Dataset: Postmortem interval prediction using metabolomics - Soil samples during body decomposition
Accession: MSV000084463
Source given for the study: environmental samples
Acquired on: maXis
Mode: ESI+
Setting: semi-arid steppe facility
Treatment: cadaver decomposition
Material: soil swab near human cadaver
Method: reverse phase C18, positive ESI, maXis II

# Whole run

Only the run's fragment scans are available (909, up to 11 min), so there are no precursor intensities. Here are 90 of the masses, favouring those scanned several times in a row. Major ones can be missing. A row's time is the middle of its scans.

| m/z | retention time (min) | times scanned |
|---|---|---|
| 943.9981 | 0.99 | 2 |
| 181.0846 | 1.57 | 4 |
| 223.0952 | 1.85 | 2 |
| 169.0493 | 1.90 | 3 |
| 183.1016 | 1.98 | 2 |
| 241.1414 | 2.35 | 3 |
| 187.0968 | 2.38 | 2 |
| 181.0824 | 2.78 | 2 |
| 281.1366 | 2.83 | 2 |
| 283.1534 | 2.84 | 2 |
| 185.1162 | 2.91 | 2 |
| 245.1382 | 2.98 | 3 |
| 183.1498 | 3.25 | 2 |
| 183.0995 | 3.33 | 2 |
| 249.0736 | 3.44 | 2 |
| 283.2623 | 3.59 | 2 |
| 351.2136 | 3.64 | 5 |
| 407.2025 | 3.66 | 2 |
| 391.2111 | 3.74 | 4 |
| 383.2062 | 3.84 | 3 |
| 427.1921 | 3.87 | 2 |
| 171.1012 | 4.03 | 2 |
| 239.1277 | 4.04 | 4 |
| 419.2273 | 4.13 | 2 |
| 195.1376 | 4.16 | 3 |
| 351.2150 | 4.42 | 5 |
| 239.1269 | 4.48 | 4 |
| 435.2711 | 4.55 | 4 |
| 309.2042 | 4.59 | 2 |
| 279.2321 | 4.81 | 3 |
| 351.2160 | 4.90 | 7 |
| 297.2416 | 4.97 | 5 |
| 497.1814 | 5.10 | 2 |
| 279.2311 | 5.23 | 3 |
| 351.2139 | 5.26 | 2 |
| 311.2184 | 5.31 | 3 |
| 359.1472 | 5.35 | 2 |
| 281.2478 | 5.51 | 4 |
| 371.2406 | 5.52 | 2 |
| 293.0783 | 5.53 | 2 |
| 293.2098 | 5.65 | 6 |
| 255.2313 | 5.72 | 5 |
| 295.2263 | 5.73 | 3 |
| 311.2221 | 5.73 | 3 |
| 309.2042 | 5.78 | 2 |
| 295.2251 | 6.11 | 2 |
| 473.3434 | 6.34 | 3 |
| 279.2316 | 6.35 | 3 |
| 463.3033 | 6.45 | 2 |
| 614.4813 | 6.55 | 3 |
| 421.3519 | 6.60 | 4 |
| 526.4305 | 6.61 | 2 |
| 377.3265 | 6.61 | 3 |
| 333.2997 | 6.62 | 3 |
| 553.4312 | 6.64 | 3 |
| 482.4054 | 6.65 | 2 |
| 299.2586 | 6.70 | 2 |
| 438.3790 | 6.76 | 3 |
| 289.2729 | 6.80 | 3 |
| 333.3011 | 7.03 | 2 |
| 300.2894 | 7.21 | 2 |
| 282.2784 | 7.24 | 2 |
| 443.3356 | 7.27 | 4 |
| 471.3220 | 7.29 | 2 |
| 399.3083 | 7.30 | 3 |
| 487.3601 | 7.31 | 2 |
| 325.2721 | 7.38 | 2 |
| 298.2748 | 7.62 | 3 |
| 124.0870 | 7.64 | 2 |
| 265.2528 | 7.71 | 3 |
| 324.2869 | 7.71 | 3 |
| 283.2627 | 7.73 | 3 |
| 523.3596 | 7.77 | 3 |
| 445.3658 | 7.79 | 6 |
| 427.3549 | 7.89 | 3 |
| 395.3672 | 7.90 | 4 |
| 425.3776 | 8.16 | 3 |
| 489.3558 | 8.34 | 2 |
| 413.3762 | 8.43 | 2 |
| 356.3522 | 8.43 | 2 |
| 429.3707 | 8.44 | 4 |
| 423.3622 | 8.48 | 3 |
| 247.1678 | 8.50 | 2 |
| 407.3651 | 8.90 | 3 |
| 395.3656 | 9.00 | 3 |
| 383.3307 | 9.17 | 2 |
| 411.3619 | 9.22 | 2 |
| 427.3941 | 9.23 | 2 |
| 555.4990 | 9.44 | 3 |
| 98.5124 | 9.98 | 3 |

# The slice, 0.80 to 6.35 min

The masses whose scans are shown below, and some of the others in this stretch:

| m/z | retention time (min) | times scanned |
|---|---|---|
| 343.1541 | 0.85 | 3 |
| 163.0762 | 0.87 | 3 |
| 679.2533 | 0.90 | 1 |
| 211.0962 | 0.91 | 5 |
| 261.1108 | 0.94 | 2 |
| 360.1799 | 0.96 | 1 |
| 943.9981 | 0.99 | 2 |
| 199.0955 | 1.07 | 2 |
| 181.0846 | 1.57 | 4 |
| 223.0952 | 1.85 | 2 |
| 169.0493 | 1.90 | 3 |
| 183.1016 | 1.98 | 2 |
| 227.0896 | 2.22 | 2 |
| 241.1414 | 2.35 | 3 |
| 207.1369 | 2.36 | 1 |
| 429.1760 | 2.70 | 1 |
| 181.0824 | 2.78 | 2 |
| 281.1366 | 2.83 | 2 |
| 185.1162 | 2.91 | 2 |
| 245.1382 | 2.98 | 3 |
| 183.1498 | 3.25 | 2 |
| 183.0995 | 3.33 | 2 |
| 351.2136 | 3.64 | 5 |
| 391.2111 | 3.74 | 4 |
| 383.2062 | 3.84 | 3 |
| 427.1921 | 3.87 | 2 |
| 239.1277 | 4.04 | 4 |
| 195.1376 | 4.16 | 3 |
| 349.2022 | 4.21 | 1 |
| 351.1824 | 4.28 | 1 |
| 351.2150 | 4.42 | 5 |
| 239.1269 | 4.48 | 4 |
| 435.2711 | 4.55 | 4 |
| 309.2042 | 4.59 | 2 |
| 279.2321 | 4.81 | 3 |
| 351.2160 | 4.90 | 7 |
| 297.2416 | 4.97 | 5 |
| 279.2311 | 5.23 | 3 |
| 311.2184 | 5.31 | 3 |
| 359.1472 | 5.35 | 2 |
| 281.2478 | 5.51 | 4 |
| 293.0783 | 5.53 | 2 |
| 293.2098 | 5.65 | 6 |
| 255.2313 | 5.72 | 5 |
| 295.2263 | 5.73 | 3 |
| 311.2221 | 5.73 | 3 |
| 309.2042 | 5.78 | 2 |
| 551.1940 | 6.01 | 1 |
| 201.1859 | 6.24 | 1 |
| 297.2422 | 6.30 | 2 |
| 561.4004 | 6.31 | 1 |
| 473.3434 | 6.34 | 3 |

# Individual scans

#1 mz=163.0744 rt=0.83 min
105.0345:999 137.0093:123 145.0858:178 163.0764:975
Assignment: Likely formula C10H10O2 ([M+H]+, ion C10H11O2+). Confidence 0.82.
Peak formulas, by exact mass: 105.0345 C7H5O+ (C3H6O lost); 163.0764 precursor
Structure candidates for C10H10O2 [M+H]+, most likely first: Allyl benzoate, C=CCOC(=O)c1ccccc1 0.25; Benzoylacetone, CC(=O)CC(=O)c1ccccc1 0.10; 1-(7-methoxycyclohepta-1,3,4,6-tetraen-1-yl)ethanone, COC1=CC=C=CC=C1C(C)=O 0.05; not listed 0.60

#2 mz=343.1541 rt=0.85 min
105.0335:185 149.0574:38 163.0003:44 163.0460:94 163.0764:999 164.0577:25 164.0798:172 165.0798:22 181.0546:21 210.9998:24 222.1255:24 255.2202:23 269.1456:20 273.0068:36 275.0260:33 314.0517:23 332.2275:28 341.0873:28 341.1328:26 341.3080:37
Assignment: Likely Di(propylene glycol) dibenzoate, CC(COCC(C)OC(=O)c1ccccc1)OC(=O)c1ccccc1 or a close isomer (C20H22O5, [M+H]+). Confidence 0.79. Class: Benzene and substituted derivatives. A better scan would help confirm this.
Peak formulas, by exact mass: 105.0335 C7H5O+; 163.0764 C10H11O2+
Structure candidates for C20H22O5 [M+H]+, most likely first: Di(propylene glycol) dibenzoate, CC(COCC(C)OC(=O)c1ccccc1)OC(=O)c1ccccc1 0.39; 2-(2-benzoyloxypropoxy)propyl benzoate, CC(COC(=O)c1ccccc1)OCC(C)OC(=O)c1ccccc1 0.09; 3-(3-benzoyloxypropoxy)propyl benzoate, O=C(OCCCOCCCOC(=O)c1ccccc1)c1ccccc1 0.08; 2-(1-benzoyloxypropan-2-yloxy)propyl benzoate, CC(COC(=O)c1ccccc1)OC(C)COC(=O)c1ccccc1 0.07; not listed 0.37

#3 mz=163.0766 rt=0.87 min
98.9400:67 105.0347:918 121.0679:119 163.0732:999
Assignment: The ion is C10H11O2+. A better scan would help confirm this. Confidence 0.94.
Peak formulas, by exact mass: 105.0347 C7H5O+ (C3H6O lost)
Structure candidates for C10H10O2 [M+H]+, most likely first: Benzoylacetone, CC(=O)CC(=O)c1ccccc1 0.23; Allyl benzoate, C=CCOC(=O)c1ccccc1 0.16; not listed 0.61

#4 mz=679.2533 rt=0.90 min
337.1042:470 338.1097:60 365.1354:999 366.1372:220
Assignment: Tentative formulas, best first: C33H43O15+, score 0.25.

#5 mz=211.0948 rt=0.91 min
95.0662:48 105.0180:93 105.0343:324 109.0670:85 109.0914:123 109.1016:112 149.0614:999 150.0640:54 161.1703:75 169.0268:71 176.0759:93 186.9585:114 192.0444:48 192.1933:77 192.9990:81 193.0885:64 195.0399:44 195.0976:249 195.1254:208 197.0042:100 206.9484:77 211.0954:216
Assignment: [M+H]+ of C11H14O4, probably 2-(2-Hydroxyethoxy)ethyl benzoate, O=C(OCCOCCO)c1ccccc1. Confidence 0.77. Class: Benzene and substituted derivatives. A better scan would help confirm this.
Peak formulas, by exact mass: 105.0180 C3H5O4+; 105.0343 C7H5O+ benzoyl; 109.1016 C8H13+; 149.0614 C9H9O2+ (C2H6O2 lost); 211.0954 precursor
Structure candidates for C11H14O4 [M+H]+, most likely first: 2-(2-Hydroxyethoxy)ethyl benzoate, O=C(OCCOCCO)c1ccccc1 0.77; not listed 0.23

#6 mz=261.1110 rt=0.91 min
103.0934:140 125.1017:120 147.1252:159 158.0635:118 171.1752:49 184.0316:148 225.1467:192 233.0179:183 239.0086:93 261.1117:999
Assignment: The ion is C13H18NaO4+. Another ion of the same compound would help confirm this.

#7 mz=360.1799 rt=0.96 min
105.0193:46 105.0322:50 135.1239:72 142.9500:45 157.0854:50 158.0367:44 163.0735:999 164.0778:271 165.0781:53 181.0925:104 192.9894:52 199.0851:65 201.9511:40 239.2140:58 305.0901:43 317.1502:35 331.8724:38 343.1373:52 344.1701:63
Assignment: The ion is C20H26NO5+. A better scan would help confirm this. Confidence 0.90.
Peak formulas, by exact mass: 105.0193 C3H5O4+; 105.0322 C7H5O+; 157.0854 C8H13O3+; 163.0735 C10H11O2+

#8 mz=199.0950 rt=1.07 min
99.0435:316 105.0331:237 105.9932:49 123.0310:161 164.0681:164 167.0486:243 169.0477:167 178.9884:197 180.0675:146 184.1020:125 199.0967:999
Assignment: Best ion formula, uncertain: C10H15O4+. Another ion of the same compound would help confirm this.

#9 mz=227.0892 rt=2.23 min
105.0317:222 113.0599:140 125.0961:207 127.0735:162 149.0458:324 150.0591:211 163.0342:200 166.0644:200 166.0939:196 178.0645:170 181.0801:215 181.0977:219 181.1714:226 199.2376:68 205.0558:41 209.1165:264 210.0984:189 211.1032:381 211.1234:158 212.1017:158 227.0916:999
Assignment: Best ion formula, uncertain: C11H15O5+. A better scan would help confirm this.

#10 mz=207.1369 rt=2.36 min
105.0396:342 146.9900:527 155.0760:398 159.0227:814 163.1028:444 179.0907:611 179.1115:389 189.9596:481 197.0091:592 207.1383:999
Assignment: Best ion formula, uncertain: C13H19O2+. Another ion of the same compound would help confirm this. Much of the strong signal is not assigned to this ion.

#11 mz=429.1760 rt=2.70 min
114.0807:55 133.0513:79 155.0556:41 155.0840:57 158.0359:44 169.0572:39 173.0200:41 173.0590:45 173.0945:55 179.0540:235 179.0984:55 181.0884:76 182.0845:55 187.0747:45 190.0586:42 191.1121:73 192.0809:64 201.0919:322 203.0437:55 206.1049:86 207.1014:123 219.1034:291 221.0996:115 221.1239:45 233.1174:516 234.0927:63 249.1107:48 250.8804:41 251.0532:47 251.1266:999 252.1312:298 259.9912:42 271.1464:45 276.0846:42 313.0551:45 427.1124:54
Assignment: Tentative formulas, best first: C21H25N4O6+, score 0.14.

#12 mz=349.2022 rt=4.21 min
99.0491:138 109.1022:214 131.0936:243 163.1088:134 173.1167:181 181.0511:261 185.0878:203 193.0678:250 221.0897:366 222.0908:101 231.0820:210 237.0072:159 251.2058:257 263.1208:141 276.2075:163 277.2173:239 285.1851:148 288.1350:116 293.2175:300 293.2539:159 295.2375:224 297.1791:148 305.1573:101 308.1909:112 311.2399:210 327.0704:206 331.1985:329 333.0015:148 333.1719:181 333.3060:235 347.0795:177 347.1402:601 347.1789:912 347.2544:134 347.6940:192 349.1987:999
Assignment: Precursor loses CH2O2 + H2O to 285.1851. By mass alone: 109.1022 C8H13+.

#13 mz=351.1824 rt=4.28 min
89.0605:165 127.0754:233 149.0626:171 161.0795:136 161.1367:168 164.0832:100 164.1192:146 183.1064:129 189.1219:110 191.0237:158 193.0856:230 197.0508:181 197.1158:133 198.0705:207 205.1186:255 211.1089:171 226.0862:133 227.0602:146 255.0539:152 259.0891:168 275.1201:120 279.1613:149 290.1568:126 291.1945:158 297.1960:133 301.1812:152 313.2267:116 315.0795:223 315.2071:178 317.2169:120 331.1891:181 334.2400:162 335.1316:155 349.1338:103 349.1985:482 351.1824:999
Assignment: Precursor loses HCl to 315.2071. By mass alone: 89.0605 C4H9O2+. Commonly read as 89.0605 (polyethylene glycol unit), though other structures fit.

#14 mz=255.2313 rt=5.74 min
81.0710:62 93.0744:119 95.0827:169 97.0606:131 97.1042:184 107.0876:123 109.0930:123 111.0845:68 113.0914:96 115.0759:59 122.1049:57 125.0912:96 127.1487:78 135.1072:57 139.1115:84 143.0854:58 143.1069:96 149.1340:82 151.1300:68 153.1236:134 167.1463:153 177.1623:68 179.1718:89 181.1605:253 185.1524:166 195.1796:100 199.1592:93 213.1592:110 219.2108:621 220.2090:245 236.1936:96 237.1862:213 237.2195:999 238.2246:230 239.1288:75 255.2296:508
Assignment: The ion is C16H31O2+. Confidence 0.99.
Peak formulas, by exact mass: 81.0710 C6H9+; 115.0759 C6H11O2+; 127.1487 C9H19+; 139.1115 C9H15O+; 143.1069 C8H15O2+; 177.1623 C13H21+; 181.1605 C12H21O+ (C4H10O lost); 185.1524 C11H21O2+ (C5H10 lost); 219.2108 C16H27+ (2 H2O lost); 237.2195 C16H29O+ (H2O lost); 255.2296 precursor

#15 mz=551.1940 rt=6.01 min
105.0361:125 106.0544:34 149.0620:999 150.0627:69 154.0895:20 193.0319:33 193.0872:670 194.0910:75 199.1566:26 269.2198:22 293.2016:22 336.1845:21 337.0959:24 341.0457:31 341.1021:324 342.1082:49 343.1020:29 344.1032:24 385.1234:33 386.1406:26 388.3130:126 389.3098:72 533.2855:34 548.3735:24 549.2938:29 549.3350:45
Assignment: Best ion formula, uncertain: C30H31O10+. Another ion of the same compound would help confirm this. Much of the strong signal is not assigned to this ion.

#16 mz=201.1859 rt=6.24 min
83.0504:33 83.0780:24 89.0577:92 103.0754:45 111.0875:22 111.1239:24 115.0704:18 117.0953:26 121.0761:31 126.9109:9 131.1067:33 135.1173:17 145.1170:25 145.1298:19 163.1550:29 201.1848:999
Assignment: Best ion formula, uncertain: C12H25O2+.

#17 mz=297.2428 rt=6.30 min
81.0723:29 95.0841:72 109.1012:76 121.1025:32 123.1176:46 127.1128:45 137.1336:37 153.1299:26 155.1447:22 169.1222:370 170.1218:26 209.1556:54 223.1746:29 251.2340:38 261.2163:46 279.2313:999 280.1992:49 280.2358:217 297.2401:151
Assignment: The ion is C18H33O3+. Confidence 1.00.
Peak formulas, by exact mass: 95.0841 C7H11+; 109.1012 C8H13+; 123.1176 C9H15+; 127.1128 C8H15O+; 169.1222 C10H17O2+; 209.1556 C13H21O2+ (C5H12O lost); 279.2313 C18H31O2+ (H2O lost); 297.2401 precursor

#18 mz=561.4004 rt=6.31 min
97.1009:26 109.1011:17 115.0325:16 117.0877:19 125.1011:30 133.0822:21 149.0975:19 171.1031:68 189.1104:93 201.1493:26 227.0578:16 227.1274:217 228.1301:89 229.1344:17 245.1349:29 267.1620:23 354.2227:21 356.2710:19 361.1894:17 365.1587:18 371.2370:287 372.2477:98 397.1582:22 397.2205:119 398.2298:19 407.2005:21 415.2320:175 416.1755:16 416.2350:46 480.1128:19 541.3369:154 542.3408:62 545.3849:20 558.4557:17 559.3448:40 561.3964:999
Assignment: By mass alone: 97.1009 C7H13+.

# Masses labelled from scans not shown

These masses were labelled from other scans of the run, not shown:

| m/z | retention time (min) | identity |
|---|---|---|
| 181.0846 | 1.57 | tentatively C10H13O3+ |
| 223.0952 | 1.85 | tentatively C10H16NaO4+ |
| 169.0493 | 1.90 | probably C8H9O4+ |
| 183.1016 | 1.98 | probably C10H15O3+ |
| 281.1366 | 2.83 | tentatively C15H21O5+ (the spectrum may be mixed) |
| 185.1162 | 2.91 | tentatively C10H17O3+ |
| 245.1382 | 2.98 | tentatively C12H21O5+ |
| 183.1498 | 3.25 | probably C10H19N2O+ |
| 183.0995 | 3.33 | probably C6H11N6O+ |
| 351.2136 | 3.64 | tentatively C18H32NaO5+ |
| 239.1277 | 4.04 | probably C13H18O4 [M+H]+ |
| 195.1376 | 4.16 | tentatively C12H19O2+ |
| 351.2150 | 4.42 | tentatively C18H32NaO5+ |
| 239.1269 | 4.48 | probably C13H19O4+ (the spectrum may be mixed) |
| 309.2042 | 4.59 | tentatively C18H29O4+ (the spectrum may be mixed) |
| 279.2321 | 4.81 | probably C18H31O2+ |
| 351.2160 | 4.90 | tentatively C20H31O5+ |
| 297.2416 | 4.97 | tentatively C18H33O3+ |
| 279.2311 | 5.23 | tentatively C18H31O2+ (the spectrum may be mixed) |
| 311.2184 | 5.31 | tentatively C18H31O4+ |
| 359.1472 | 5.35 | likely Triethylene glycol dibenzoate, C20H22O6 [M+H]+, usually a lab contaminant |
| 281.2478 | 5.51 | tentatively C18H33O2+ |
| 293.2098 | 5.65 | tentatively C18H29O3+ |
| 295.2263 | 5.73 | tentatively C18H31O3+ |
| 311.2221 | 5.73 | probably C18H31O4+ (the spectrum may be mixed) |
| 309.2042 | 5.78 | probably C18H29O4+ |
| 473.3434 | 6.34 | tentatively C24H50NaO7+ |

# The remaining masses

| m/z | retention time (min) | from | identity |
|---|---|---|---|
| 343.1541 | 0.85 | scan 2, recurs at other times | likely Di(propylene glycol) dibenzoate or an isomer, C20H22O5 [M+H]+, usually a lab contaminant (perhaps background, or a peak's tail) |
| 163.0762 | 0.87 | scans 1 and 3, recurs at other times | probably C10H10O2 [M+H]+ (perhaps background, or a peak's tail) |
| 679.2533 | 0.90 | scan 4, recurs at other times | no label (perhaps background, or a peak's tail) |
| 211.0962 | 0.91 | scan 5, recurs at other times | likely 2-(2-Hydroxyethoxy)ethyl benzoate, C11H14O4 [M+H]+, usually a lab contaminant (perhaps background, or a peak's tail) |
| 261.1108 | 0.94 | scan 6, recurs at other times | probably C13H18NaO4+ (perhaps background, or a peak's tail) |
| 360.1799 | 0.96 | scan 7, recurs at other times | probably C20H26NO5+ (perhaps background, or a peak's tail) |
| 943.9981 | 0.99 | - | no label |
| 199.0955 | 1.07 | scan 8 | tentatively C10H15O4+ |
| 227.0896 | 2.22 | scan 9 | tentatively C11H15O5+ |
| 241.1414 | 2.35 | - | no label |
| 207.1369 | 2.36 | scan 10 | tentatively C13H19O2+ (the spectrum may be mixed) |
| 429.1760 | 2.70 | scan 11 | no label |
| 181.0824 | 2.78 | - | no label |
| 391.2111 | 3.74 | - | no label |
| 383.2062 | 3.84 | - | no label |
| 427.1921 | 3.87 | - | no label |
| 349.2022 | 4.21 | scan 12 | no label |
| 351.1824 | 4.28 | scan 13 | no label |
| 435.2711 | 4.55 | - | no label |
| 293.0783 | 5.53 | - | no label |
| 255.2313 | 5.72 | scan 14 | C16H31O2+ |
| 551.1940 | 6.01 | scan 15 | tentatively C30H31O10+ (the spectrum may be mixed) |
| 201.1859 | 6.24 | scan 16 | tentatively C12H25O2+ |
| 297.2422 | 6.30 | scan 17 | C18H33O3+ |
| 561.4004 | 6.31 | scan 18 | no label |